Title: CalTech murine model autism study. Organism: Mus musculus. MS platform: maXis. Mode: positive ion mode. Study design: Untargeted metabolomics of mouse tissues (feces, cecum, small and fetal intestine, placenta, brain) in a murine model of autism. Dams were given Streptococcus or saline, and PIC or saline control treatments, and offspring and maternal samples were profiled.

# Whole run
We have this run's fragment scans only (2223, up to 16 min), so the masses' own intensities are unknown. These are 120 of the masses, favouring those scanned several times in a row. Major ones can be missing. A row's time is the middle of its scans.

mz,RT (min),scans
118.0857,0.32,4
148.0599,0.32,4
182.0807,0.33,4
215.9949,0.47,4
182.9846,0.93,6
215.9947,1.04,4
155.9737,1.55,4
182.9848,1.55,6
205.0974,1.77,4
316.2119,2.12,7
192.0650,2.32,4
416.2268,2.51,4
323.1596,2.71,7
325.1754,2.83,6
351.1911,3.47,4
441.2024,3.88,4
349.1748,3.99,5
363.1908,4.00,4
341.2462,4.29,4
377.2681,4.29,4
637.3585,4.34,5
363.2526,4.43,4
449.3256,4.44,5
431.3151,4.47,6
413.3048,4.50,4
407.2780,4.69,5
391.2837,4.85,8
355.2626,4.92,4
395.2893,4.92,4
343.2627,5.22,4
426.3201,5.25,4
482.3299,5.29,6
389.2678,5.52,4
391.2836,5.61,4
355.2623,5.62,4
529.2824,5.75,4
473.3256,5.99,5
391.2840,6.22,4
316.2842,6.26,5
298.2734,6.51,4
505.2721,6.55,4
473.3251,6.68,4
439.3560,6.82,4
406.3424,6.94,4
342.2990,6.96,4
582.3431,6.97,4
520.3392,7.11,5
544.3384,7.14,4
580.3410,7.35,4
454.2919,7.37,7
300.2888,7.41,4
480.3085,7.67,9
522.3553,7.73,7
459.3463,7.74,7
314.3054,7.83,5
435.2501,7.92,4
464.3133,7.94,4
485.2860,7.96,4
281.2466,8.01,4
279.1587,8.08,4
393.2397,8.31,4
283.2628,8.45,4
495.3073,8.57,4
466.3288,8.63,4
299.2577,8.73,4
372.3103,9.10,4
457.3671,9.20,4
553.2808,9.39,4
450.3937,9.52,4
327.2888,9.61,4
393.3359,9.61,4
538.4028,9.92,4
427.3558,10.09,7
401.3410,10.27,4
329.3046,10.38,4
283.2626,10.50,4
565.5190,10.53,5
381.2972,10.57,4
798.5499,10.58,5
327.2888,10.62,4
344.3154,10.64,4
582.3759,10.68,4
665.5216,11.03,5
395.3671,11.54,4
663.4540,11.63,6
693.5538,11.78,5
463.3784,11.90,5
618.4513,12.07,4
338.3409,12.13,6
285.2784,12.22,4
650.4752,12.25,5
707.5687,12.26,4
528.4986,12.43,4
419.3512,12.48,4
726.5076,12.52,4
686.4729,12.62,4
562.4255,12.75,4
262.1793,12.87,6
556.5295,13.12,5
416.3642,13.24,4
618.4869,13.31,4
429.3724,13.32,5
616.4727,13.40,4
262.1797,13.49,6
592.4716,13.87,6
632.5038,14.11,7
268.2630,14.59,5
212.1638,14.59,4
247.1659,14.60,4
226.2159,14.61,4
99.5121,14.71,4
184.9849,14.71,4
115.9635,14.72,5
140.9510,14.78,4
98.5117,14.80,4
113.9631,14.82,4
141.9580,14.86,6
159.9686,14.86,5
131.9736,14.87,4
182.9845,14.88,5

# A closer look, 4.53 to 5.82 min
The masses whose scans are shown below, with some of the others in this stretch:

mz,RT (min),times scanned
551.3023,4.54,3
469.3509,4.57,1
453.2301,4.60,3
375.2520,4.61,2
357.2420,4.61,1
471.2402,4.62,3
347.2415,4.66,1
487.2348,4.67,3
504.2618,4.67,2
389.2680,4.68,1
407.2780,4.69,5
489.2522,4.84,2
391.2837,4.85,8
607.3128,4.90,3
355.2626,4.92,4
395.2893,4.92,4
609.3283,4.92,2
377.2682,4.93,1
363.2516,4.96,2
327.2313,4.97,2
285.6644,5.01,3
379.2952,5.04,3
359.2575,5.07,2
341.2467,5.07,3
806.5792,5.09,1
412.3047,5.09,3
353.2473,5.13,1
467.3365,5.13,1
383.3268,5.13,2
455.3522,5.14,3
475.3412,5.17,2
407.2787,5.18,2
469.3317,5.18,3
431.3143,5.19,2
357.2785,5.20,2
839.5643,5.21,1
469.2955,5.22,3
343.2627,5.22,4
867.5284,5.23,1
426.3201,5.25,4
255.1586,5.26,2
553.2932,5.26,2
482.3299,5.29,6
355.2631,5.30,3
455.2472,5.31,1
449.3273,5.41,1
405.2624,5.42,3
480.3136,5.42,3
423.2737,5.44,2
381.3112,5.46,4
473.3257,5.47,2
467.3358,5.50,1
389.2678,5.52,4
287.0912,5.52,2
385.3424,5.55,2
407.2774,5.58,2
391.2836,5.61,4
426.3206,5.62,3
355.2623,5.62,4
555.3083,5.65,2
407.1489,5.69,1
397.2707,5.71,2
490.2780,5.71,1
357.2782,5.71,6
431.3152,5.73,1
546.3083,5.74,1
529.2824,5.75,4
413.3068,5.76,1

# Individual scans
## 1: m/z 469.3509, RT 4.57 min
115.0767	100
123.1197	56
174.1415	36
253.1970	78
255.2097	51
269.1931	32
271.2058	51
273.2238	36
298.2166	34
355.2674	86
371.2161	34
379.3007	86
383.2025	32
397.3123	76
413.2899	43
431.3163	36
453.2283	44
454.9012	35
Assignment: Assigned ions: 413.2899 C23H41O6+, 255.2097 C19H27+. Best ion formula, uncertain: C27H49O6+. Some main peaks are unassigned, so the spectrum may be mixed.

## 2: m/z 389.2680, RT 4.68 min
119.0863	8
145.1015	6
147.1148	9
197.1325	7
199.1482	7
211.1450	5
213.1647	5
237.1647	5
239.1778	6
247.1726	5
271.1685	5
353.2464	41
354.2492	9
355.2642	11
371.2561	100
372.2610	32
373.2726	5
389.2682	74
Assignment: Fragment formulas: 371.2561 C24H35O3+, 353.2464 C24H33O2+, 239.1778 C18H23+, 199.1482 C15H19+, 197.1325 C15H17+, 145.1015 C11H13+. Composition C24H37O4+; not identified further. Confidence 1.00.
Ranked candidates: 3beta-Hydroxy-11-oxo-5beta-chol-8-en-24-oic Acid, CC(CCC(=O)O)C1CCC2C3=C(C(=O)CC21C)C1(C)CCC(O)CC1CC3 as [M+H]+ (4%) | 3,12-Diketocholanic acid, CC(CCC(=O)O)C1CCC2C3CCC4CC(=O)CCC4(C)C3CC(=O)C12C as [M+H]+ (4%) | 3beta,7alpha,12alpha-Trihydroxychol-5-en-24-oic Acid, CC(CCC(=O)O)C1CCC2C3C(O)C=C4CC(O)CCC4(C)C3CC(O)C12C as [M+H-H2O]+ (3%) | other (89%)

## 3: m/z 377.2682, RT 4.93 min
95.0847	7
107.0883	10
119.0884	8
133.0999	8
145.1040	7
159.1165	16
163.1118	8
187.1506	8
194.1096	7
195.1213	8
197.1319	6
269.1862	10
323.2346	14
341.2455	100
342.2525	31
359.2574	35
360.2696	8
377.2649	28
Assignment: Assigned product ions: 359.2574 C23H35O3+, 341.2455 C23H33O2+, 159.1165 C12H15+. Composition C23H37O4+; not identified further. Confidence 1.00.

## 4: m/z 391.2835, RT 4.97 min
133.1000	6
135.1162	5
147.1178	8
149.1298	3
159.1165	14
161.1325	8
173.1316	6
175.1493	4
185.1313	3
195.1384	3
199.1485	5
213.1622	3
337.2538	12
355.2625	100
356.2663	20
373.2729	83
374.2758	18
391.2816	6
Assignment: Composition C24H39O4+; not identified further. Confidence 1.00. Likely class: Steroids and steroid derivatives.

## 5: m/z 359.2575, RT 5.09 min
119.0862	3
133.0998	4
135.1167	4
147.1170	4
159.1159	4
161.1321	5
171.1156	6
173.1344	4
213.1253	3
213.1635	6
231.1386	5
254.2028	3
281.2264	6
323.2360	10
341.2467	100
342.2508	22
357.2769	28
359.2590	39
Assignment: Composition C23H35O3+; not identified further. Confidence 1.00.

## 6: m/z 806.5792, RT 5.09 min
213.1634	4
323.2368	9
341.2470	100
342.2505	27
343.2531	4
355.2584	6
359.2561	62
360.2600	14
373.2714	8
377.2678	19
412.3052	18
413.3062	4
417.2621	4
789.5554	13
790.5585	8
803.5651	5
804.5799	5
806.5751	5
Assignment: Tentatively Norcholic acid, CC(CC(=O)O)C1CCC2C3C(O)CC4CC(O)CCC4(C)C3CC(O)C12C or a related isomer (C23H38O5, [2M+NH4]+). Another ion of the same compound would help confirm this. Confidence 0.67.

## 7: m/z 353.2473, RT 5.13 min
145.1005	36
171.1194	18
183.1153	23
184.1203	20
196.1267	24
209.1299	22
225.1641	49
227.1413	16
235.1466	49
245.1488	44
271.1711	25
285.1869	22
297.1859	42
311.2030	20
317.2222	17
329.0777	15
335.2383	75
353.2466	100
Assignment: Assigned product ions: 235.1466 C18H19+, 227.1413 C16H19O+, 225.1641 C17H21+, 183.1153 C14H15+, 145.1005 C11H13+. Best ion formula, uncertain: C24H33O2+.

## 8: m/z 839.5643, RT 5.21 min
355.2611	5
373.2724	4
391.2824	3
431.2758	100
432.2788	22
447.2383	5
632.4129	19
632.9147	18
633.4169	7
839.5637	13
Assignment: Assigned ions: 447.2383 C25H35O7+, 373.2724 C24H37O3+. Composition C48H80NaO10+; not identified further. Confidence 1.00.

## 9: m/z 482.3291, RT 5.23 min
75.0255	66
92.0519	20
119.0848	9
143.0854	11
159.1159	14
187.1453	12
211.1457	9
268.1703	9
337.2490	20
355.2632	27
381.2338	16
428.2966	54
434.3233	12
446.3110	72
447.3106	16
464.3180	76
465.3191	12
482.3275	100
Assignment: Ion C27H48NO4S+, likely [M+H]+ of C27H47NO4S; structure open. Confidence 0.90. Likely class: Steroids and steroid derivatives. A better scan would help confirm this.
Ranked candidates for C27H47NO4S [M+H]+: CSCCNC(=O)CCC(C)C1CCC2C3C(O)C(O)C4CC(O)CCC4(C)C3CCC12C (24%) | CSCCNC(=O)CCC(C)C1CCC2C3C(O)CC4CC(O)CCC4(C)C3CC(O)C12C (10%) | CSCCNC1CCC2(C)C(C1)CC(O)C1C2CC(O)C2(C)C(C(C)CCC(=O)O)CCC12 (7%) | other (59%)

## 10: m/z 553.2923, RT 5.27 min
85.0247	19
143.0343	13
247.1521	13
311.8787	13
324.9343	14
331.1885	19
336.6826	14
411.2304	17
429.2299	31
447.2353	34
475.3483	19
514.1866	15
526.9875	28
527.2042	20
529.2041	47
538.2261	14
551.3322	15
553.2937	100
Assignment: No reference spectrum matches. No formula scored well.

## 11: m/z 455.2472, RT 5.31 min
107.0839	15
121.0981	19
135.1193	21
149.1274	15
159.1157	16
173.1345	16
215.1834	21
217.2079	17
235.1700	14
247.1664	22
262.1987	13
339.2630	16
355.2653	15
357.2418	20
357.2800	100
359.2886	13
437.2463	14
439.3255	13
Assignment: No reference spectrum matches. No formula scored well. Low-mass fragments fit 159.1157 C12H15+, 149.1274 C6H17N2O2+.

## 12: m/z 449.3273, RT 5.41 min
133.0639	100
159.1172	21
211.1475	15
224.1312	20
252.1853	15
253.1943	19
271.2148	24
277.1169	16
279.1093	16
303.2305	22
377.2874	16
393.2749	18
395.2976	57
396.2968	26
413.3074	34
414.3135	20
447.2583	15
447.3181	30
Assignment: Best ion formula, uncertain: C27H45O5+. A better scan would help confirm this.

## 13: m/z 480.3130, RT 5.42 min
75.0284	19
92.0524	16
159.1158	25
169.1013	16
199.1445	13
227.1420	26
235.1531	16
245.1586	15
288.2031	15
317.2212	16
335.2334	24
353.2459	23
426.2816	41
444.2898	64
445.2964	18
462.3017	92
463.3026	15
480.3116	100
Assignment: Fragment formulas: 462.3017 C27H44NO3S+, 444.2898 C27H42NO2S+. Composition C27H46NO4S+; not identified further. Confidence 0.96.

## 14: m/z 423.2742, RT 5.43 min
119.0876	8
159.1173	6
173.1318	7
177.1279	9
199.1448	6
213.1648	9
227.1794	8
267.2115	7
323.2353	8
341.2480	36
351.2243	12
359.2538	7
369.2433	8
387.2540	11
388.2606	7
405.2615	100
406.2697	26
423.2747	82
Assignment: Assigned ions: 405.2615 C24H37O5+, 341.2480 C23H33O2+, 323.2353 C23H31O+, 227.1794 C17H23+. Composition C24H39O6+; not identified further. Confidence 0.93.

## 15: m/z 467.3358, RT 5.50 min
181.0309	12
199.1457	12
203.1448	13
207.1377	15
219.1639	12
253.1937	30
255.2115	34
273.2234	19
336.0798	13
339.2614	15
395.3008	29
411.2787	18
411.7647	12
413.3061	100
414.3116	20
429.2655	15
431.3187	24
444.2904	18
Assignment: Fragment formulas: 253.1937 C19H25+, 207.1377 C13H19O2+. Best ion formula, uncertain: C27H47O6+. Some main peaks are unassigned, so the spectrum may be mixed.

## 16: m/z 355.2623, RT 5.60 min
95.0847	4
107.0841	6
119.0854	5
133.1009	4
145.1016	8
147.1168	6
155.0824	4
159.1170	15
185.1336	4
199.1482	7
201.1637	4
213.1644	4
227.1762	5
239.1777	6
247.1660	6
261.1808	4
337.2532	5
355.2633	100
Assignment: Fragments: 239.1777 C18H23+, 199.1482 C15H19+, 159.1170 C12H15+, 147.1168 C11H15+, 145.1016 C11H13+, 107.0841 C8H11+. Composition C24H35O2+; not identified further. Confidence 1.00. Likely class: Steroids and steroid derivatives. Possibly formed in the source.

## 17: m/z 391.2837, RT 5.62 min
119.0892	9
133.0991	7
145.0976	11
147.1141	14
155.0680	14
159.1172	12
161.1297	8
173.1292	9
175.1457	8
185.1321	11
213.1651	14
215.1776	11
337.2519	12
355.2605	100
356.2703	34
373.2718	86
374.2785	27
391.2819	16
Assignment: Composition C24H39O4+; not identified further. Confidence 1.00. Likely class: Steroids and steroid derivatives.

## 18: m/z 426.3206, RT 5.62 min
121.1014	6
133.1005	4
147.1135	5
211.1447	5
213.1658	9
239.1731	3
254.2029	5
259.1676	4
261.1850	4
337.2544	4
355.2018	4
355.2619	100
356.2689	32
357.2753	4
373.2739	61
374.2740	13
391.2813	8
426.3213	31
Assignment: Peaks explained: 391.2813 C24H39O4+, 373.2739 C24H37O3+, 355.2619 C24H35O2+, 121.1014 C9H13+. [M+NH4]+ of C24H40O5: cholic acid, CC(CCC(=O)O)C1CCC2C3C(O)CC4CC(O)CCC4(C)C3CC(O)C12C, or an isomer much like it. Confidence 0.95. Likely class: Steroids and steroid derivatives.
Ranked candidates for C24H40O5 [M+NH4]+: cholic acid, CC(CCC(=O)O)C1CCC2C3C(O)CC4CC(O)CCC4(C)C3CC(O)C12C (44%) | Muricholic acid, CC(CCC(=O)O)C1CCC2C3C(O)C(O)C4CC(O)CCC4(C)C3CCC12C (10%) | CC(CCC(=O)O)C1C(O)CC2C3C(O)CC4CCCCC4(C)C3CC(O)C21C (7%) | CC(CCC(=O)O)C1CC(O)C2C3CCC4CC(O)CCC4(C)C3C(O)CC12C (5%) | 1,3,12-Trihydroxycholan-24-oic acid, CC(CCC(=O)O)C1CCC2C3CCC4CC(O)CC(O)C4(C)C3CC(O)C12C (4%) | other (30%)

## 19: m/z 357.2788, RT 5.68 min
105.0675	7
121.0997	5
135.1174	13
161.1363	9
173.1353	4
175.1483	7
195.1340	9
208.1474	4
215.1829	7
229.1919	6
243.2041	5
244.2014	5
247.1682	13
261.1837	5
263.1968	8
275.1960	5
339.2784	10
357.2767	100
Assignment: Assigned ions: 261.1837 C17H25O2+, 247.1682 C16H23O2+, 175.1483 C13H19+. Composition C24H37O2+; not identified further.

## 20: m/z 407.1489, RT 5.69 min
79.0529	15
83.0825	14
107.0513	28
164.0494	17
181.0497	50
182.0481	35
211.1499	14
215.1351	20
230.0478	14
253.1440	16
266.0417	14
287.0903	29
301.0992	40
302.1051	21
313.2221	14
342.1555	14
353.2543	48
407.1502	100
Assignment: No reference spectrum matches. No formula scored well.

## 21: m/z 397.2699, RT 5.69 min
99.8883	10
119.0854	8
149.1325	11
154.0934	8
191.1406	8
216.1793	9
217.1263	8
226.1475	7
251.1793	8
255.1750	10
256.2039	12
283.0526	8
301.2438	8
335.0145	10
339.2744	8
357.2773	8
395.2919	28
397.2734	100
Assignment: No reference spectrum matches. No formula scored well. Low-mass fragments fit 149.1325 C11H17+, 119.0854 C9H11+.

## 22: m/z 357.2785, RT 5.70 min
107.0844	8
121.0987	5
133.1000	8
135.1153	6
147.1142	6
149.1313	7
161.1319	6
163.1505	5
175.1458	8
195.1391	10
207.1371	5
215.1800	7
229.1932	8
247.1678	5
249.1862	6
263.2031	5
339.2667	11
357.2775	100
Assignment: Assigned product ions: 339.2667 C24H35O+, 229.1932 C17H25+, 161.1319 C12H17+, 149.1313 C11H17+, 133.1000 C10H13+, 107.0844 C8H11+. Composition C24H37O2+; not identified further.

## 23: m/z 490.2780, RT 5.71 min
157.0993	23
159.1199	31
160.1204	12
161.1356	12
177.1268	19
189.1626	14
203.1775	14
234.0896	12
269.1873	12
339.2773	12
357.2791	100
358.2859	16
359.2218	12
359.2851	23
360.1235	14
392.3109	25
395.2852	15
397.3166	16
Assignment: Fragments: 357.2791 C24H37O2+, 177.1268 C12H17O+. Best ion formula, uncertain: C27H40NO7+.

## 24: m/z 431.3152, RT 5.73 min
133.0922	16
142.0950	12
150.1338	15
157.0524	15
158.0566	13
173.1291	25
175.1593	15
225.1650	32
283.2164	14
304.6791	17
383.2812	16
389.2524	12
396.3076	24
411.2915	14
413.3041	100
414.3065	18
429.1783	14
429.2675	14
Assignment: Composition C27H43O4+; not identified further. Some main peaks are unassigned, so the spectrum may be mixed.

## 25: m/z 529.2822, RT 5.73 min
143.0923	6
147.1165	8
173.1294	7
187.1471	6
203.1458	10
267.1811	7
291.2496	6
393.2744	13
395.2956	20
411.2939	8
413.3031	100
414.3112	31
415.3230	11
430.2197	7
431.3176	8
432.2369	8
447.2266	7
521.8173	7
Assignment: Peaks explained: 395.2956 C24H43O2S+, 203.1458 C11H23OS+, 187.1471 C14H19+, 147.1165 C11H15+. Composition C27H45O8S+; not identified further. Some main peaks are unassigned, so the spectrum may be mixed.

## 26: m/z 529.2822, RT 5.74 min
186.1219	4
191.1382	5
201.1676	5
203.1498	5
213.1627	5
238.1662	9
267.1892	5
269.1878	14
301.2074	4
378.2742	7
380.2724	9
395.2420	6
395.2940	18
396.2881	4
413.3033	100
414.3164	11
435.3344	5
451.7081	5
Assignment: Composition C27H45O8S+; not identified further. Some main peaks are unassigned, so the spectrum may be mixed.

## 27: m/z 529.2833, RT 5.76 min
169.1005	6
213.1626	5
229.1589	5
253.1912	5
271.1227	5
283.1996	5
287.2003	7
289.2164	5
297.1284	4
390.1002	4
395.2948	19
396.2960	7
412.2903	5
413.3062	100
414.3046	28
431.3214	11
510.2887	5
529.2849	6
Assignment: Peaks explained: 413.3062 C24H45O3S+, 395.2948 C24H43O2S+, 287.2003 C19H27O2+, 169.1005 C13H13+. Composition C27H45O8S+; not identified further. Confidence 0.97. Likely class: Steroids and steroid derivatives.

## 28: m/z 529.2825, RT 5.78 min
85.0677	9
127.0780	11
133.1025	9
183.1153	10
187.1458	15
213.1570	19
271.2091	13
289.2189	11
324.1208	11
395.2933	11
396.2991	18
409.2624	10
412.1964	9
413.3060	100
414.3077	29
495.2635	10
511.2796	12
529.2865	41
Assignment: Assigned ions: 413.3060 C24H45O3S+, 271.2091 C16H31OS+. Composition C27H45O8S+; not identified further. Confidence 0.95. Likely class: Steroids and steroid derivatives.

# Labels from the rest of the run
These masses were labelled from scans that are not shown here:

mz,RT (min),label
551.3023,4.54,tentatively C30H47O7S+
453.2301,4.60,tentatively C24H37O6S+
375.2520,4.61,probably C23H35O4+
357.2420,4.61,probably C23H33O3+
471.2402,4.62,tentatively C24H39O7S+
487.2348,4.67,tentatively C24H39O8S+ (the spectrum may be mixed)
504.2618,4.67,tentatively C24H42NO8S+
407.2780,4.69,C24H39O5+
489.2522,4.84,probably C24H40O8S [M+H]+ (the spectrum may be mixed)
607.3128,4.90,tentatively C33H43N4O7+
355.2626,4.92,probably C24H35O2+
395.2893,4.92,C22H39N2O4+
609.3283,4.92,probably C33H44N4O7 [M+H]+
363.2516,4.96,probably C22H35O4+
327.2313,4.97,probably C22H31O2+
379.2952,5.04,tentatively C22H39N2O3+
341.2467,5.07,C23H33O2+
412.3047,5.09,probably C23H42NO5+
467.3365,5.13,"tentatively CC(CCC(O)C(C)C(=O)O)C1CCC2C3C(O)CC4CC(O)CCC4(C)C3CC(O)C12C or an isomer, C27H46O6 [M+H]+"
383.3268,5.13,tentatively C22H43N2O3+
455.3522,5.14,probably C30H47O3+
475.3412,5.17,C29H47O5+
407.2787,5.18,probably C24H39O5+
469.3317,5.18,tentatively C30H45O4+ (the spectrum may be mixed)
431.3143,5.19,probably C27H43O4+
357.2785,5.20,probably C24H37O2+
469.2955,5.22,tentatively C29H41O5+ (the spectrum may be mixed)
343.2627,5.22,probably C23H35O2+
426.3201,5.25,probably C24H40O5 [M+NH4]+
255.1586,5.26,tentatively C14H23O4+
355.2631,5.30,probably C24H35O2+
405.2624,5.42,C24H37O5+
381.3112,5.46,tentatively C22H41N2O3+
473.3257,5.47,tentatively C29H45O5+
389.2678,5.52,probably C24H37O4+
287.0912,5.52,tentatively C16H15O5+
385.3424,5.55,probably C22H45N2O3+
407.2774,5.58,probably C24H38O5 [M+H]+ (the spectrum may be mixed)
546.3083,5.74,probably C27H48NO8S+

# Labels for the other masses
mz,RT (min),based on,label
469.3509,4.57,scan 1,tentatively C27H49O6+ (the spectrum may be mixed)
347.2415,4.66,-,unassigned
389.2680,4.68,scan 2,C24H37O4+
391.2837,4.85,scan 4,C24H39O4+
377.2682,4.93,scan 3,C23H37O4+
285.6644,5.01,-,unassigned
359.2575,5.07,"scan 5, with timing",probably [M+H-2H2O]+ of the molecule that gives 806.5792 (tentatively Norcholic acid or an isomer)
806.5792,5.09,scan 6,"tentatively Norcholic acid or an isomer, C23H38O5 [2M+NH4]+"
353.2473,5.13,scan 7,tentatively C24H33O2+
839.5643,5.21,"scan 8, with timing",probably [2M+Na]+ of the molecule that gives 426.3201 (C24H40O5)
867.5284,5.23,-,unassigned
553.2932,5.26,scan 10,unassigned
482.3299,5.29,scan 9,probably C27H47NO4S [M+H]+
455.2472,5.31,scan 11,unassigned
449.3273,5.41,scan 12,tentatively C27H45O5+
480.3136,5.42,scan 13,C27H46NO4S+
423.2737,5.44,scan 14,C24H39O6+
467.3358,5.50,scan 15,tentatively C27H47O6+ (the spectrum may be mixed)
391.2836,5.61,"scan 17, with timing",probably [M+H-H2O]+ of the molecule that gives 426.3206 (cholic acid or an isomer)
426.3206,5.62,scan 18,"cholic acid or an isomer, C24H40O5 [M+NH4]+"
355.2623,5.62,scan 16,C24H35O2+
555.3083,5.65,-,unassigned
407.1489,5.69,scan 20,unassigned
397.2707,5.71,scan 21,unassigned
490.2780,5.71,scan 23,tentatively C27H40NO7+
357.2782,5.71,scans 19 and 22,probably C24H37O2+
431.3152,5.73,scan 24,probably C27H43O4+ (the spectrum may be mixed)
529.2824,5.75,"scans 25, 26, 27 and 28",probably C27H45O8S+ (the spectrum may be mixed)
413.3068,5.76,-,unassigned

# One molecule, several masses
- At 5.09 min, 2 masses probably come from one molecule, tentatively Norcholic acid or an isomer (C23H38O5): 806.5792 [2M+NH4]+ and 359.2575 [M+H-2H2O]+.
- At 5.25 min, 2 masses probably come from one molecule, C24H40O5: 426.3201 [M+NH4]+ and 839.5643 [2M+Na]+.
- At 5.62 min, 2 masses probably come from one molecule, cholic acid or an isomer (C24H40O5): 426.3206 [M+NH4]+ and 391.2836 [M+H-H2O]+.